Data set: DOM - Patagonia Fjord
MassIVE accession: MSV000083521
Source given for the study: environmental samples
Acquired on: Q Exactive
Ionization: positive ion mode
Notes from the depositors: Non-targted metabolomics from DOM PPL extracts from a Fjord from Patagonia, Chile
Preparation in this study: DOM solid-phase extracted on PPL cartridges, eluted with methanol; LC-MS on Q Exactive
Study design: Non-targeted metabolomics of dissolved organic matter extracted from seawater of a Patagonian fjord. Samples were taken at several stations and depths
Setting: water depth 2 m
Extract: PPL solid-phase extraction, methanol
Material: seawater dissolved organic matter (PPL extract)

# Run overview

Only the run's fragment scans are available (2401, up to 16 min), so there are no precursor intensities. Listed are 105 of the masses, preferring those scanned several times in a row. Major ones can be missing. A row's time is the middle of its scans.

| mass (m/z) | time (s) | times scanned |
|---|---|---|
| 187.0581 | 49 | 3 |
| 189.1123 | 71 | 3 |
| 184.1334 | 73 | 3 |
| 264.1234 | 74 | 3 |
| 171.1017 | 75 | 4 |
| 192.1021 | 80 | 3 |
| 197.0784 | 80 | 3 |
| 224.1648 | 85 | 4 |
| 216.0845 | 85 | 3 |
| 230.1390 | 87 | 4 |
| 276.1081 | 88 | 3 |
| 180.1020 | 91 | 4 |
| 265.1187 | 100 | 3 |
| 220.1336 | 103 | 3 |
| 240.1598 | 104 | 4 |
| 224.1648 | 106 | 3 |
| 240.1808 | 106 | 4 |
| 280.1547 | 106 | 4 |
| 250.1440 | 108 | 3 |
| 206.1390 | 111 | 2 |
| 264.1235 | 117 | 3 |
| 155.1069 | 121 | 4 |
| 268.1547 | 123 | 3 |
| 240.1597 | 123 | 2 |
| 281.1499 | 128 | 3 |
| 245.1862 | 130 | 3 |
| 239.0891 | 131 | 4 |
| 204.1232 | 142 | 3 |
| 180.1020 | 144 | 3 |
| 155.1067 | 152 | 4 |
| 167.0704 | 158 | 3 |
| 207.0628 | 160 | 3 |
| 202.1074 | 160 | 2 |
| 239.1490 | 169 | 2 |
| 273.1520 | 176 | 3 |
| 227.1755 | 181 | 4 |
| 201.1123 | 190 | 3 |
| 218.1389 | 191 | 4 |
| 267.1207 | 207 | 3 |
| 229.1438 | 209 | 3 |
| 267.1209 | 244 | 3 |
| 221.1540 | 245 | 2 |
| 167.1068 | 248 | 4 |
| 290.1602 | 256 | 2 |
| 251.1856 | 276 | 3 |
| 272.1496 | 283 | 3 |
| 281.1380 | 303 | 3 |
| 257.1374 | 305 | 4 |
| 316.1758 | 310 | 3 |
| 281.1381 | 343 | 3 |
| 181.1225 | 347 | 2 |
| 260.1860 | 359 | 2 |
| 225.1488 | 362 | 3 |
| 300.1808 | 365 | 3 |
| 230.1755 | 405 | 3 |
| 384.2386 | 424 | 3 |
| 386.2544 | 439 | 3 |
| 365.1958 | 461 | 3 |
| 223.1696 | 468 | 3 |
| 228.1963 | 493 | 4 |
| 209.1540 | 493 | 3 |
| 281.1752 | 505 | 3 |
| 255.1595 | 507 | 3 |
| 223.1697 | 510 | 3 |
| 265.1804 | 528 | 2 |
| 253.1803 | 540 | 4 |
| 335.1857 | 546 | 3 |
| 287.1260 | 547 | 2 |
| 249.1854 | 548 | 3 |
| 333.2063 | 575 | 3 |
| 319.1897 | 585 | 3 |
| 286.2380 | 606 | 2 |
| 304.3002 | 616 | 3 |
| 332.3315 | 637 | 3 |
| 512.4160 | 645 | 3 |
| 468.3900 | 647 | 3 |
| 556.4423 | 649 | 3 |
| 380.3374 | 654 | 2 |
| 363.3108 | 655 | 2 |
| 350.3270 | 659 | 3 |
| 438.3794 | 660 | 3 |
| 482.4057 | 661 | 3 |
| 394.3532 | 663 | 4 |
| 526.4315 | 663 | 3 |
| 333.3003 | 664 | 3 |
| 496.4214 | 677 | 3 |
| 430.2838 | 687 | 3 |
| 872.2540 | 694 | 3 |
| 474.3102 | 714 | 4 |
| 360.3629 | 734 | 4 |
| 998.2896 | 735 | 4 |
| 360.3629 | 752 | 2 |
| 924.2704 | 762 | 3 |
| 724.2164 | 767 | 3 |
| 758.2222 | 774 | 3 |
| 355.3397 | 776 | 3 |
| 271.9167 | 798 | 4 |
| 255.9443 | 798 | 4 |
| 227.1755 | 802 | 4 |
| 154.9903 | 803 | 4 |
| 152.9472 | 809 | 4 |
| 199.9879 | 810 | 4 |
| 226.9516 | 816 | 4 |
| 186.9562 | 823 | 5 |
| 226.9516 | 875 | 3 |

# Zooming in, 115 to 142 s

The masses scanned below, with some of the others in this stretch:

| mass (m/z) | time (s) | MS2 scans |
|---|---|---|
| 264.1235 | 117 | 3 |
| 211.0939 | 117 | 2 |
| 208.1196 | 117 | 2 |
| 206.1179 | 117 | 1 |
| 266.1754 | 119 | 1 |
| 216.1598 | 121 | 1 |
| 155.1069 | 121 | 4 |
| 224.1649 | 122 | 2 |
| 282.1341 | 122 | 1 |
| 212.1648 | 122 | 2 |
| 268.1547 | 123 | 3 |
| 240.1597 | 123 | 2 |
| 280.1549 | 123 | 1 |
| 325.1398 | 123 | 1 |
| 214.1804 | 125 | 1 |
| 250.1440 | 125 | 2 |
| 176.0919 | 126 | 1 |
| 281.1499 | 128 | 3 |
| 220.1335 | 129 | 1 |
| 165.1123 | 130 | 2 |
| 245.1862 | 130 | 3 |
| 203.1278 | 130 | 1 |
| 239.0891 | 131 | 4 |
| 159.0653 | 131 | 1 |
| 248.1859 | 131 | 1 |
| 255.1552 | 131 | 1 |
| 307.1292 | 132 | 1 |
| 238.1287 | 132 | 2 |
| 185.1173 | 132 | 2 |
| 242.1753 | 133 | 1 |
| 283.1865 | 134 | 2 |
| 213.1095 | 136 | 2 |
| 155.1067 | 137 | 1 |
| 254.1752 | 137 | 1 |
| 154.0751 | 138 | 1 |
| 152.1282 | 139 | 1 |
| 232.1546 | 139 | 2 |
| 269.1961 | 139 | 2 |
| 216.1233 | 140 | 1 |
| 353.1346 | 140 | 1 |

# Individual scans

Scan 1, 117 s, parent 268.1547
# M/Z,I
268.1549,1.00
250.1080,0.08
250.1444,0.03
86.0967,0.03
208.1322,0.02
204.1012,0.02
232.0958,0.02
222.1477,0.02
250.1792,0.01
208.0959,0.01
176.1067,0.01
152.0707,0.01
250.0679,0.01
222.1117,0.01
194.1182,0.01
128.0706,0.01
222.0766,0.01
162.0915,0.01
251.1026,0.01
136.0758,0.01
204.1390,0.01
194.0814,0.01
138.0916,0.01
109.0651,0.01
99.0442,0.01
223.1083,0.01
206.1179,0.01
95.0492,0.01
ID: Composition C14H22NO4+; not identified further.

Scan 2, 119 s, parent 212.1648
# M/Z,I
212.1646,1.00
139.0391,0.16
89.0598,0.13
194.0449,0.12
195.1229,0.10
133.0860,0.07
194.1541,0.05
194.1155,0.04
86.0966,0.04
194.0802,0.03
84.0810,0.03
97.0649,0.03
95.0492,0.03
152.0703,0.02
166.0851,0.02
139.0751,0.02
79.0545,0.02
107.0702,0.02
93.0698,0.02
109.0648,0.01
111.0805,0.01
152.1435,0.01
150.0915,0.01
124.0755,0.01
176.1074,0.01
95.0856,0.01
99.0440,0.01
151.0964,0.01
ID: Composition C12H22NO2+; not identified further. This ion alone may not settle the call.

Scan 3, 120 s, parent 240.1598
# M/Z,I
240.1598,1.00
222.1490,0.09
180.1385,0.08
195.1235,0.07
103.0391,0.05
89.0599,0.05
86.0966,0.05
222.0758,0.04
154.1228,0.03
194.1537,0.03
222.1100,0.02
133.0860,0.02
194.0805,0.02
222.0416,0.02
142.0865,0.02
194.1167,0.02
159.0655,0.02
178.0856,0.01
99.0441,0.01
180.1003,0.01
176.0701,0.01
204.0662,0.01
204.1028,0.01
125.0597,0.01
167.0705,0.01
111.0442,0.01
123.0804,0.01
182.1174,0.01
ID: C13H22NO3+; most likely C13H21NO3 as [M+H]+. No structure assigned.
Peak formulas, by exact mass:
  m/z 240.1598 precursor
  m/z 222.1490 C13H20NO2+ loss of H2O
  m/z 194.1537 C12H20NO+ loss of CH2O2
  m/z 194.1167 C11H16NO2+ loss of C2H6O
  m/z 182.1174 C10H16NO2+ loss of C3H6O
  m/z 180.1385 C11H18NO+ loss of C2H4O2
  m/z 178.0856 C10H12NO2+
  m/z 167.0705 C9H11O3+ loss of C4H11N
  m/z 154.1228 C9H16NO+ loss of C4H6O2
  m/z 142.0865 C7H12NO2+ loss of C6H10O
  m/z 125.0597 C7H9O2+
  m/z 111.0442 C6H7O2+
  m/z 103.0391 C4H7O3+
  m/z 99.0441 C5H7O2+
  m/z 86.0966 C5H12N+

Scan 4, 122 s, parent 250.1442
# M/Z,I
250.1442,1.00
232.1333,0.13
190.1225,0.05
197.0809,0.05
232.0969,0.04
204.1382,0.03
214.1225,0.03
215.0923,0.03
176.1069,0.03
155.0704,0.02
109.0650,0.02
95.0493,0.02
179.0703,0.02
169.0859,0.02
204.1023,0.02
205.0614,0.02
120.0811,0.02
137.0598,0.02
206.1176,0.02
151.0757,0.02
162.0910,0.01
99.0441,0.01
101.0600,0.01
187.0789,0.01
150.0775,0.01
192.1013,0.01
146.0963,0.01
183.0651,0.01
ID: Composition C14H20NO3+; not identified further.
Peak formulas, by exact mass:
  m/z 250.1442 precursor
  m/z 232.1333 C14H18NO2+ loss of H2O
  m/z 214.1225 C14H16NO+ loss of 2 H2O
  m/z 206.1176 C12H16NO2+ loss of C2H4O
  m/z 204.1382 C13H18NO+ loss of CH2O2
  m/z 204.1023 C12H14NO2+ loss of C2H6O
  m/z 192.1013 C11H14NO2+ loss of C3H6O
  m/z 190.1225 C12H16NO+ loss of C2H4O2
  m/z 179.0703 C10H11O3+ loss of C4H9N
  m/z 176.1069 C11H14NO+ loss of C3H6O2
  m/z 169.0859 C9H13O3+ loss of C5H7N
  m/z 162.0910 C10H12NO+ loss of C4H8O2
  m/z 155.0704 C8H11O3+ loss of C6H9N
  m/z 151.0757 C9H11O2+ loss of C5H9NO
  m/z 146.0963 C10H12N+
  m/z 137.0598 C8H9O2+
  m/z 120.0811 C8H10N+
  m/z 109.0650 C7H9O+
  m/z 101.0600 C5H9O2+
  m/z 99.0441 C5H7O2+
  m/z 95.0493 C6H7O+

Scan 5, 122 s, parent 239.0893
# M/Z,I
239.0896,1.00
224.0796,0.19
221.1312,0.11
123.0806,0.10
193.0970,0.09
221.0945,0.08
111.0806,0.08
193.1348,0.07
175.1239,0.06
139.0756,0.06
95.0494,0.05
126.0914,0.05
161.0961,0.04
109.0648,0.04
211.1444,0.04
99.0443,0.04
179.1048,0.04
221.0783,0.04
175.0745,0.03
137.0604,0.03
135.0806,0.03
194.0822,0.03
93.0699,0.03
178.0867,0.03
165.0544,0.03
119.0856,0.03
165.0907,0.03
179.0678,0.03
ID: Composition C10H16NaO5+; not identified further. This ion alone may not settle the call.

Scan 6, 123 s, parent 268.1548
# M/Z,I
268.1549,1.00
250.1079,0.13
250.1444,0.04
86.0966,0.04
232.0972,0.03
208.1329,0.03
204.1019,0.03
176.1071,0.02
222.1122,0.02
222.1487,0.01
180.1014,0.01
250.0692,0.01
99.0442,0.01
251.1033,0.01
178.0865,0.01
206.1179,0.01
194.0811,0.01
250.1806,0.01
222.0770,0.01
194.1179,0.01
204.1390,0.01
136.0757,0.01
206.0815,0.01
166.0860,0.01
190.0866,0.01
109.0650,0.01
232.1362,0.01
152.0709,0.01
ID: Composition C14H22NO4+; not identified further.
Peak formulas, by exact mass:
  m/z 268.1549 precursor
  m/z 250.1444 C14H20NO3+ loss of H2O
  m/z 222.1487 C13H20NO2+ loss of CH2O2
  m/z 222.1122 C12H16NO3+ loss of C2H6O
  m/z 208.1329 C12H18NO2+ loss of C2H4O2
  m/z 206.1179 C12H16NO2+ loss of C2H6O2
  m/z 206.0815 C11H12NO3+
  m/z 204.1390 C13H18NO+ loss of CH2O2 + H2O
  m/z 204.1019 C12H14NO2+
  m/z 194.1179 C11H16NO2+ loss of C3H6O2
  m/z 194.0811 C10H12NO3+ loss of C4H10O
  m/z 190.0866 C11H12NO2+
  m/z 180.1014 C10H14NO2+ loss of C4H8O2
  m/z 178.0865 C10H12NO2+ loss of C4H10O2
  m/z 176.1071 C11H14NO+ loss of C3H8O3
  m/z 166.0860 C9H12NO2+
  m/z 152.0709 C8H10NO2+
  m/z 136.0757 C8H10NO+
  m/z 109.0650 C7H9O+
  m/z 99.0442 C5H7O2+
  m/z 86.0966 C5H12N+

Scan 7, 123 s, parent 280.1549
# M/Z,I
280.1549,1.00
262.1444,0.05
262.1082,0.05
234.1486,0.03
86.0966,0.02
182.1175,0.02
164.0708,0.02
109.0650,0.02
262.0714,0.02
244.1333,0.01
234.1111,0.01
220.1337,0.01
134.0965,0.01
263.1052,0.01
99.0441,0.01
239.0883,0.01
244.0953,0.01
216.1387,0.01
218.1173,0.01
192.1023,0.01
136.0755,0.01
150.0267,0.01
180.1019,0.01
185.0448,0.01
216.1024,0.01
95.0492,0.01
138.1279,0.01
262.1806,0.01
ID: Composition C15H22NO4+; not identified further.
Peak formulas, by exact mass:
  m/z 280.1549 precursor
  m/z 262.1444 C15H20NO3+ loss of H2O
  m/z 244.1333 C15H18NO2+ loss of 2 H2O
  m/z 234.1486 C14H20NO2+ loss of CH2O2
  m/z 220.1337 C13H18NO2+ loss of C2H4O2
  m/z 218.1173 C13H16NO2+ loss of C2H6O2
  m/z 216.1387 C14H18NO+ loss of CH2O2 + H2O
  m/z 216.1024 C13H14NO2+
  m/z 192.1023 C11H14NO2+ loss of C4H8O2
  m/z 182.1175 C10H16NO2+ loss of C5H6O2
  m/z 180.1019 C10H14NO2+
  m/z 164.0708 C9H10NO2+
  m/z 138.1279 C9H16N+
  m/z 136.0755 C8H10NO+
  m/z 134.0965 C9H12N+
  m/z 109.0650 C7H9O+
  m/z 99.0441 C5H7O2+
  m/z 95.0492 C6H7O+
  m/z 86.0966 C5H12N+

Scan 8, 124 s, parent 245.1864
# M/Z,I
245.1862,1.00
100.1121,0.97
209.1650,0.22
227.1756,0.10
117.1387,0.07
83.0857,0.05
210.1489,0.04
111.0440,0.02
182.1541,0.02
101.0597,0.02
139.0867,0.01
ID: C12H25N2O3+; most likely C12H24N2O3 as [M+H]+. No structure assigned.
Candidates for C12H24N2O3 [M+H]+, with the chance of each:
  6-(6-aminohexylamino)-6-oxohexanoic acid, NCCCCCCNC(=O)CCCCC(=O)O (in silico): 22%
  something else: 78%
Peak formulas, by exact mass:
  m/z 245.1862 precursor
  m/z 227.1756 C12H23N2O2+ loss of H2O
  m/z 210.1489 C12H20NO2+ loss of H2O + NH3
  m/z 209.1650 C12H21N2O+ loss of 2 H2O
  m/z 117.1387 C6H17N2+
  m/z 100.1121 C6H14N+
  m/z 83.0857 C6H11+

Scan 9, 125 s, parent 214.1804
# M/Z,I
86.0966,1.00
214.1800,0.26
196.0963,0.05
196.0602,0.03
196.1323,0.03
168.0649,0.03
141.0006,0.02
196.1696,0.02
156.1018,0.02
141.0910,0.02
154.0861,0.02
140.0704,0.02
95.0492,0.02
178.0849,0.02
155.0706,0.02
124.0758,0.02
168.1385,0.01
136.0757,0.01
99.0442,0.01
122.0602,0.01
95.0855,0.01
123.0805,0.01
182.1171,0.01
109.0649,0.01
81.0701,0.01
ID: C12H24NO2+; most likely C12H23NO2 as [M+H]+. No structure assigned.
Peak formulas, by exact mass:
  m/z 214.1800 precursor
  m/z 86.0966 C5H12N+

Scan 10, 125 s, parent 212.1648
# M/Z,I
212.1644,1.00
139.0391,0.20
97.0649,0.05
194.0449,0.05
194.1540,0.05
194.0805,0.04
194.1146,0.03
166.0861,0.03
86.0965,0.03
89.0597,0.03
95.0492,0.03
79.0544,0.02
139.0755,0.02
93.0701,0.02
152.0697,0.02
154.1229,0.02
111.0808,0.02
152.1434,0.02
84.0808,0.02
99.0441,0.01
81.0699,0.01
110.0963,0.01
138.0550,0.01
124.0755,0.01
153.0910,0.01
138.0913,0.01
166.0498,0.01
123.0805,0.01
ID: Tentative composition C12H22NO2+. A better scan would help confirm this.

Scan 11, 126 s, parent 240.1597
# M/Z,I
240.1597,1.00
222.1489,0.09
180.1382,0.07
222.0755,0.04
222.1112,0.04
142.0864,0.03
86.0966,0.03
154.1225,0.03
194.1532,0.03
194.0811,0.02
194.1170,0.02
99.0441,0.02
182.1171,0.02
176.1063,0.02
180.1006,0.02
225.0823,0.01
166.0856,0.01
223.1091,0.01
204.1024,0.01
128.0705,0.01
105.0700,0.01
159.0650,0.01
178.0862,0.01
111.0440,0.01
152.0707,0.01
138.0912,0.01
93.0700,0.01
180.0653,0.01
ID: C13H22NO3+; most likely C13H21NO3 as [M+H]+. No structure assigned.
Peak formulas, by exact mass:
  m/z 240.1597 precursor
  m/z 222.1489 C13H20NO2+ loss of H2O
  m/z 194.1532 C12H20NO+ loss of CH2O2
  m/z 194.1170 C11H16NO2+ loss of C2H6O
  m/z 182.1171 C10H16NO2+ loss of C3H6O
  m/z 180.1382 C11H18NO+ loss of C2H4O2
  m/z 178.0862 C10H12NO2+
  m/z 176.1063 C11H14NO+
  m/z 166.0856 C9H12NO2+ loss of C4H10O
  m/z 154.1225 C9H16NO+ loss of C4H6O2
  m/z 152.0707 C8H10NO2+ loss of C5H12O
  m/z 142.0864 C7H12NO2+ loss of C6H10O
  m/z 138.0912 C8H12NO+
  m/z 128.0705 C6H10NO2+
  m/z 111.0440 C6H7O2+
  m/z 105.0700 C8H9+
  m/z 99.0441 C5H7O2+
  m/z 93.0700 C7H9+
  m/z 86.0966 C5H12N+

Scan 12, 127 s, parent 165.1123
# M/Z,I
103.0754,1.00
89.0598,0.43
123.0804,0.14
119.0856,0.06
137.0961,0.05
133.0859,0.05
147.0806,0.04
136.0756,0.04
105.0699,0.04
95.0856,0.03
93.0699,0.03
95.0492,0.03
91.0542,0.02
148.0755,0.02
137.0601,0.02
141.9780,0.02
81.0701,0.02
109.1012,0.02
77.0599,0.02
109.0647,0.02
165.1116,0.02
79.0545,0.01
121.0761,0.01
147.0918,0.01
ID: Tentatively Triethylene glycol monomethyl ether, COCCOCCOCCO or a related isomer (C7H16O4, [M+H]+).
Candidates for C7H16O4 [M+H]+, with the chance of each:
  Triethylene glycol monomethyl ether, COCCOCCOCCO: 10%
  something else: 90%
Peak formulas, by exact mass:
  m/z 165.1116 precursor
  m/z 103.0754 C5H11O2+ loss of C2H6O2
  m/z 89.0598 C4H9O2+ loss of C3H8O2

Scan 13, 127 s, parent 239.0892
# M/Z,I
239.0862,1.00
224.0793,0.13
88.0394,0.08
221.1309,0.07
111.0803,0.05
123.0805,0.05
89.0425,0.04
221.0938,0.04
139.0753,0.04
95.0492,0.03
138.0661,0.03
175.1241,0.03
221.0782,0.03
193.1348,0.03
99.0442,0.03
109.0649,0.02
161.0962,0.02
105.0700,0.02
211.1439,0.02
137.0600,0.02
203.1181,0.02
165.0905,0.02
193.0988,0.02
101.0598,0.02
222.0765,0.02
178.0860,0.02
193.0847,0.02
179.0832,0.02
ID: Mass differences fit H2O to 221.0782. Small ions: 138.0661 C6H8N3O+, 111.0803 C7H11O+, 109.0649 C7H9O+, 101.0598 C5H9O2+, 99.0442 C5H7O2+, 95.0492 C6H7O+, 88.0394 C3H6NO2+. No confident formula. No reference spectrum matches.

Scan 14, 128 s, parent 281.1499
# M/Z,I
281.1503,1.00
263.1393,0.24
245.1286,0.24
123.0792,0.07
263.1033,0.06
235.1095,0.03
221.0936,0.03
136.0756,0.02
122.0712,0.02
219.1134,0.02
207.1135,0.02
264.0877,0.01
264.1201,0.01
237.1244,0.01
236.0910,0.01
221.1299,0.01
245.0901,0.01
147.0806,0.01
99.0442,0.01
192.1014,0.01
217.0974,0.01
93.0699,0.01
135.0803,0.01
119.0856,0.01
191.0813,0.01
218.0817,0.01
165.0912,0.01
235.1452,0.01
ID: Composition C14H21N2O4+; not identified further.
Candidates for C14H20N2O4 [M+H]+, with the chance of each:
  NCCCC(NC(Cc1ccccc1)C(=O)O)C(=O)O: 15%
  2,5-bis(propylamino)terephthalic acid, CCCNc1cc(C(=O)O)c(NCCC)cc1C(=O)O: 9%
  something else: 76%
Peak formulas, by exact mass:
  m/z 281.1503 precursor
  m/z 263.1393 C14H19N2O3+ loss of H2O
  m/z 245.1286 C14H17N2O2+ loss of 2 H2O
  m/z 237.1244 C12H17N2O3+ loss of C2H4O
  m/z 236.0910 C12H14NO4+ loss of C2H7N
  m/z 219.1134 C12H15N2O2+ loss of C2H6O2
  m/z 217.0974 C12H13N2O2+
  m/z 207.1135 C11H15N2O2+ loss of C3H6O2
  m/z 192.1014 C11H14NO2+ loss of C3H7NO2
  m/z 147.0806 C10H11O+
  m/z 136.0756 C8H10NO+
  m/z 99.0442 C5H7O2+
  m/z 93.0699 C7H9+

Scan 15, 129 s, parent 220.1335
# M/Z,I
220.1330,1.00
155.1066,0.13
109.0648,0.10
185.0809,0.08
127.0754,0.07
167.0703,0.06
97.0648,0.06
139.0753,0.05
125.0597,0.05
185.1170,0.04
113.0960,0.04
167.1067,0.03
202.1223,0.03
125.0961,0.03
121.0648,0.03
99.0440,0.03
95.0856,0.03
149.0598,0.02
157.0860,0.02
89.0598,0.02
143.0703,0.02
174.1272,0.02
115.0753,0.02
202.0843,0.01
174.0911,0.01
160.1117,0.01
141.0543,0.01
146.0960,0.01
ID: Composition C13H18NO2+; not identified further.
Peak formulas, by exact mass:
  m/z 220.1330 precursor
  m/z 202.1223 C13H16NO+ loss of H2O
  m/z 174.1272 C12H16N+ loss of CH2O2
  m/z 174.0911 C11H12NO+ loss of C2H6O
  m/z 167.1067 C10H15O2+ loss of C3H3N
  m/z 160.1117 C11H14N+ loss of C2H4O2
  m/z 155.1066 C9H15O2+ loss of C4H3N
  m/z 149.0598 C9H9O2+ loss of C4H9N
  m/z 146.0960 C10H12N+ loss of C3H6O2
  m/z 139.0753 C8H11O2+ loss of C5H7N
  m/z 127.0754 C7H11O2+ loss of C6H7N
  m/z 125.0961 C8H13O+ loss of C5H5NO
  m/z 125.0597 C7H9O2+ loss of C6H9N
  m/z 121.0648 C8H9O+ loss of C5H9NO
  m/z 115.0753 C6H11O2+
  m/z 113.0960 C7H13O+
  m/z 109.0648 C7H9O+
  m/z 99.0440 C5H7O2+
  m/z 97.0648 C6H9O+
  m/z 95.0856 C7H11+

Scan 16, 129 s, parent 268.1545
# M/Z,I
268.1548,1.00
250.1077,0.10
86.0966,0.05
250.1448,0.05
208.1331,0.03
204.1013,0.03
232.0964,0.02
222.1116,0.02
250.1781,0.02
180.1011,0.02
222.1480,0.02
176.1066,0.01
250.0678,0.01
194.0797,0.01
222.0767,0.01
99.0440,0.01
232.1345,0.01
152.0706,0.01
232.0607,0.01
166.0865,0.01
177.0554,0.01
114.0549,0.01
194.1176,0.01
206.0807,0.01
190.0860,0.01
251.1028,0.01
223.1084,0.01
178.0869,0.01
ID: Composition C14H22NO4+; not identified further.
Peak formulas, by exact mass:
  m/z 268.1548 precursor
  m/z 250.1448 C14H20NO3+ loss of H2O
  m/z 222.1480 C13H20NO2+ loss of CH2O2
  m/z 222.1116 C12H16NO3+ loss of C2H6O
  m/z 208.1331 C12H18NO2+ loss of C2H4O2
  m/z 206.0807 C11H12NO3+
  m/z 204.1013 C12H14NO2+
  m/z 194.1176 C11H16NO2+ loss of C3H6O2
  m/z 190.0860 C11H12NO2+
  m/z 180.1011 C10H14NO2+ loss of C4H8O2
  m/z 178.0869 C10H12NO2+ loss of C4H10O2
  m/z 176.1066 C11H14NO+ loss of C3H8O3
  m/z 166.0865 C9H12NO2+
  m/z 152.0706 C8H10NO2+
  m/z 114.0549 C5H8NO2+
  m/z 99.0440 C5H7O2+
  m/z 86.0966 C5H12N+

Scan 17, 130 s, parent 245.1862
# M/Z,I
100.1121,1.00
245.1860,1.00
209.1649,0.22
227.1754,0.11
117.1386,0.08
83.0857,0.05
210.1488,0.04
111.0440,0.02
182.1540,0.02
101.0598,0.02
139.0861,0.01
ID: C12H25N2O3+; most likely C12H24N2O3 as [M+H]+. No structure assigned.
Candidates for C12H24N2O3 [M+H]+, with the chance of each:
  6-(6-aminohexylamino)-6-oxohexanoic acid, NCCCCCCNC(=O)CCCCC(=O)O (in silico): 22%
  something else: 78%
Peak formulas, by exact mass:
  m/z 245.1860 precursor
  m/z 227.1754 C12H23N2O2+ loss of H2O
  m/z 210.1488 C12H20NO2+ loss of H2O + NH3
  m/z 209.1649 C12H21N2O+ loss of 2 H2O
  m/z 117.1386 C6H17N2+
  m/z 100.1121 C6H14N+
  m/z 83.0857 C6H11+

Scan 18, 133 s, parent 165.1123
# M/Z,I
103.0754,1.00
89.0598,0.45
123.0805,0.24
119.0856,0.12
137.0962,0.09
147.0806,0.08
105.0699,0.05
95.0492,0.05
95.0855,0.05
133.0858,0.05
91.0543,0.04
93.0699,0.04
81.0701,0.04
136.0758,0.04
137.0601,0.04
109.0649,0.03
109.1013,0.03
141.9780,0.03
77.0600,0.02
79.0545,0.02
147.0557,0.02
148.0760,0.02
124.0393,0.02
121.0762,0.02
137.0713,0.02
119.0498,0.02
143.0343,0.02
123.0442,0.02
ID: Tentatively Triethylene glycol monomethyl ether, COCCOCCOCCO or a related isomer (C7H16O4, [M+H]+).
Candidates for C7H16O4 [M+H]+, with the chance of each:
  Triethylene glycol monomethyl ether, COCCOCCOCCO: 10%
  something else: 90%
Peak formulas, by exact mass:
  m/z 103.0754 C5H11O2+ loss of C2H6O2
  m/z 95.0492 C6H7O+
  m/z 89.0598 C4H9O2+ loss of C3H8O2

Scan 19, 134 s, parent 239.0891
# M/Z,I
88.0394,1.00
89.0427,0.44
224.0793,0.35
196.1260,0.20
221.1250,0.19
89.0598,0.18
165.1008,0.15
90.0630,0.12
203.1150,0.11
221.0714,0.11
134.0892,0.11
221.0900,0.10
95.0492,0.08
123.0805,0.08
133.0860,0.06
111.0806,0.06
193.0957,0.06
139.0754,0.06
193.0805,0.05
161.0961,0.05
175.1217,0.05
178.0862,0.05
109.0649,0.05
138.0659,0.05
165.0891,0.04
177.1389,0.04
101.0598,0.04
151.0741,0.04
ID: Small ions: 139.0754 C8H11O2+, 111.0806 C7H11O+, 95.0492 C6H7O+, 89.0598 C4H9O2+, 88.0394 C3H6NO2+. Commonly read as 89.0598 (polyethylene glycol unit), though other structures fit. No confident formula. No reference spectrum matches.

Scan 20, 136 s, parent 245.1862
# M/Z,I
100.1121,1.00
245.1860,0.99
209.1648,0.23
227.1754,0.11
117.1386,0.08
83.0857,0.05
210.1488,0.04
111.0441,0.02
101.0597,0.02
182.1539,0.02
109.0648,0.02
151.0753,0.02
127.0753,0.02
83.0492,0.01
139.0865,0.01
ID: C12H25N2O3+; most likely C12H24N2O3 as [M+H]+. No structure assigned.
Candidates for C12H24N2O3 [M+H]+, with the chance of each:
  6-(6-aminohexylamino)-6-oxohexanoic acid, NCCCCCCNC(=O)CCCCC(=O)O (in silico): 22%
  something else: 78%
Peak formulas, by exact mass:
  m/z 245.1860 precursor
  m/z 227.1754 C12H23N2O2+ loss of H2O
  m/z 210.1488 C12H20NO2+ loss of H2O + NH3
  m/z 209.1648 C12H21N2O+ loss of 2 H2O
  m/z 117.1386 C6H17N2+
  m/z 100.1121 C6H14N+
  m/z 83.0857 C6H11+

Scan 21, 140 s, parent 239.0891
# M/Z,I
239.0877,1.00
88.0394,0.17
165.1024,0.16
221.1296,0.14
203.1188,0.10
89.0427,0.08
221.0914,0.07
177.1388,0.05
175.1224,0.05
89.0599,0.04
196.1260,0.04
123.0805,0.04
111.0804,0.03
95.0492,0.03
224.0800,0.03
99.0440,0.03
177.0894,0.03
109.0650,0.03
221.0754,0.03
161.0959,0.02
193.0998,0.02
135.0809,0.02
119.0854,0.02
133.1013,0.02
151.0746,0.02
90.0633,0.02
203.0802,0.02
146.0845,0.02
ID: Composition C10H16NaO5+; not identified further. A better scan would help confirm this.

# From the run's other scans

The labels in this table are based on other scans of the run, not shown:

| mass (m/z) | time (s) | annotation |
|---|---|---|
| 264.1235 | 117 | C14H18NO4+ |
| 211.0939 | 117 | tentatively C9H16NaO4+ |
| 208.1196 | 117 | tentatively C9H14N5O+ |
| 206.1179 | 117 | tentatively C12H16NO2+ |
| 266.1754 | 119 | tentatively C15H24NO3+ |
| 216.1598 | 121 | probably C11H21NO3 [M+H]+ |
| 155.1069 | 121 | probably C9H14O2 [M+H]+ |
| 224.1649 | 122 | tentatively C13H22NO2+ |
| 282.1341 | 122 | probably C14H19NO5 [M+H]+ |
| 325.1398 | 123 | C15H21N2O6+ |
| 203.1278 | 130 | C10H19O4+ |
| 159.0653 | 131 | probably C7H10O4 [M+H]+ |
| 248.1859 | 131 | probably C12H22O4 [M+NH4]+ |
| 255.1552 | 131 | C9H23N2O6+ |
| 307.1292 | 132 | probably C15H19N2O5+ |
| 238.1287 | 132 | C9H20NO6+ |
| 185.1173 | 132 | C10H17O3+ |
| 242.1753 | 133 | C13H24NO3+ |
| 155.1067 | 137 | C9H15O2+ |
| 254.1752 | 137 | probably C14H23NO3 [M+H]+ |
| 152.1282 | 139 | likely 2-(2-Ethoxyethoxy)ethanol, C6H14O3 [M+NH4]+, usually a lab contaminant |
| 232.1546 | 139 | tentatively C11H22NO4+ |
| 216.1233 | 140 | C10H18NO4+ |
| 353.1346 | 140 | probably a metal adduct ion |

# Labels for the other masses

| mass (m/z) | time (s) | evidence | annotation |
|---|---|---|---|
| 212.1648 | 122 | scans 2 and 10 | probably C12H22NO2+ |
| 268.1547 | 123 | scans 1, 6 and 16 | probably C14H22NO4+ |
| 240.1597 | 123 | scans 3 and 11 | probably C13H21NO3 [M+H]+ |
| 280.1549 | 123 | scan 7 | C15H22NO4+ |
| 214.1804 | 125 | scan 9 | probably C12H23NO2 [M+H]+ |
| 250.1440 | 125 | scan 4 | C14H20NO3+ |
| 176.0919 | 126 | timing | probably [M+NH4]+ of the molecule that gives 159.0653 (C7H10O4) |
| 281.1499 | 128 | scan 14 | C14H21N2O4+ |
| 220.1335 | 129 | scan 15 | C13H18NO2+ |
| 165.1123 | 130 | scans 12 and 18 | tentatively Triethylene glycol monomethyl ether or an isomer, C7H16O4 [M+H]+, usually a lab contaminant |
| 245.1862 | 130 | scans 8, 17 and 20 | probably C12H24N2O3 [M+H]+ |
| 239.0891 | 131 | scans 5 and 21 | probably C10H16NaO5+ |
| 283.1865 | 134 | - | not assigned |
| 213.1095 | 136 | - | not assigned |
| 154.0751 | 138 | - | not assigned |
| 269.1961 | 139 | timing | probably [2M+H]+ of the molecule that gives 152.1282 (likely 2-(2-Ethoxyethoxy)ethanol), usually a lab contaminant |

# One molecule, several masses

- At 131 s, 2 masses probably come from one molecule, C7H10O4: 159.0653 [M+H]+ and 176.0919 [M+NH4]+.
- At 139 s, 2 masses probably come from one molecule, likely 2-(2-Ethoxyethoxy)ethanol (C6H14O3), usually a lab contaminant: 152.1282 [M+NH4]+ and 269.1961 [2M+H]+.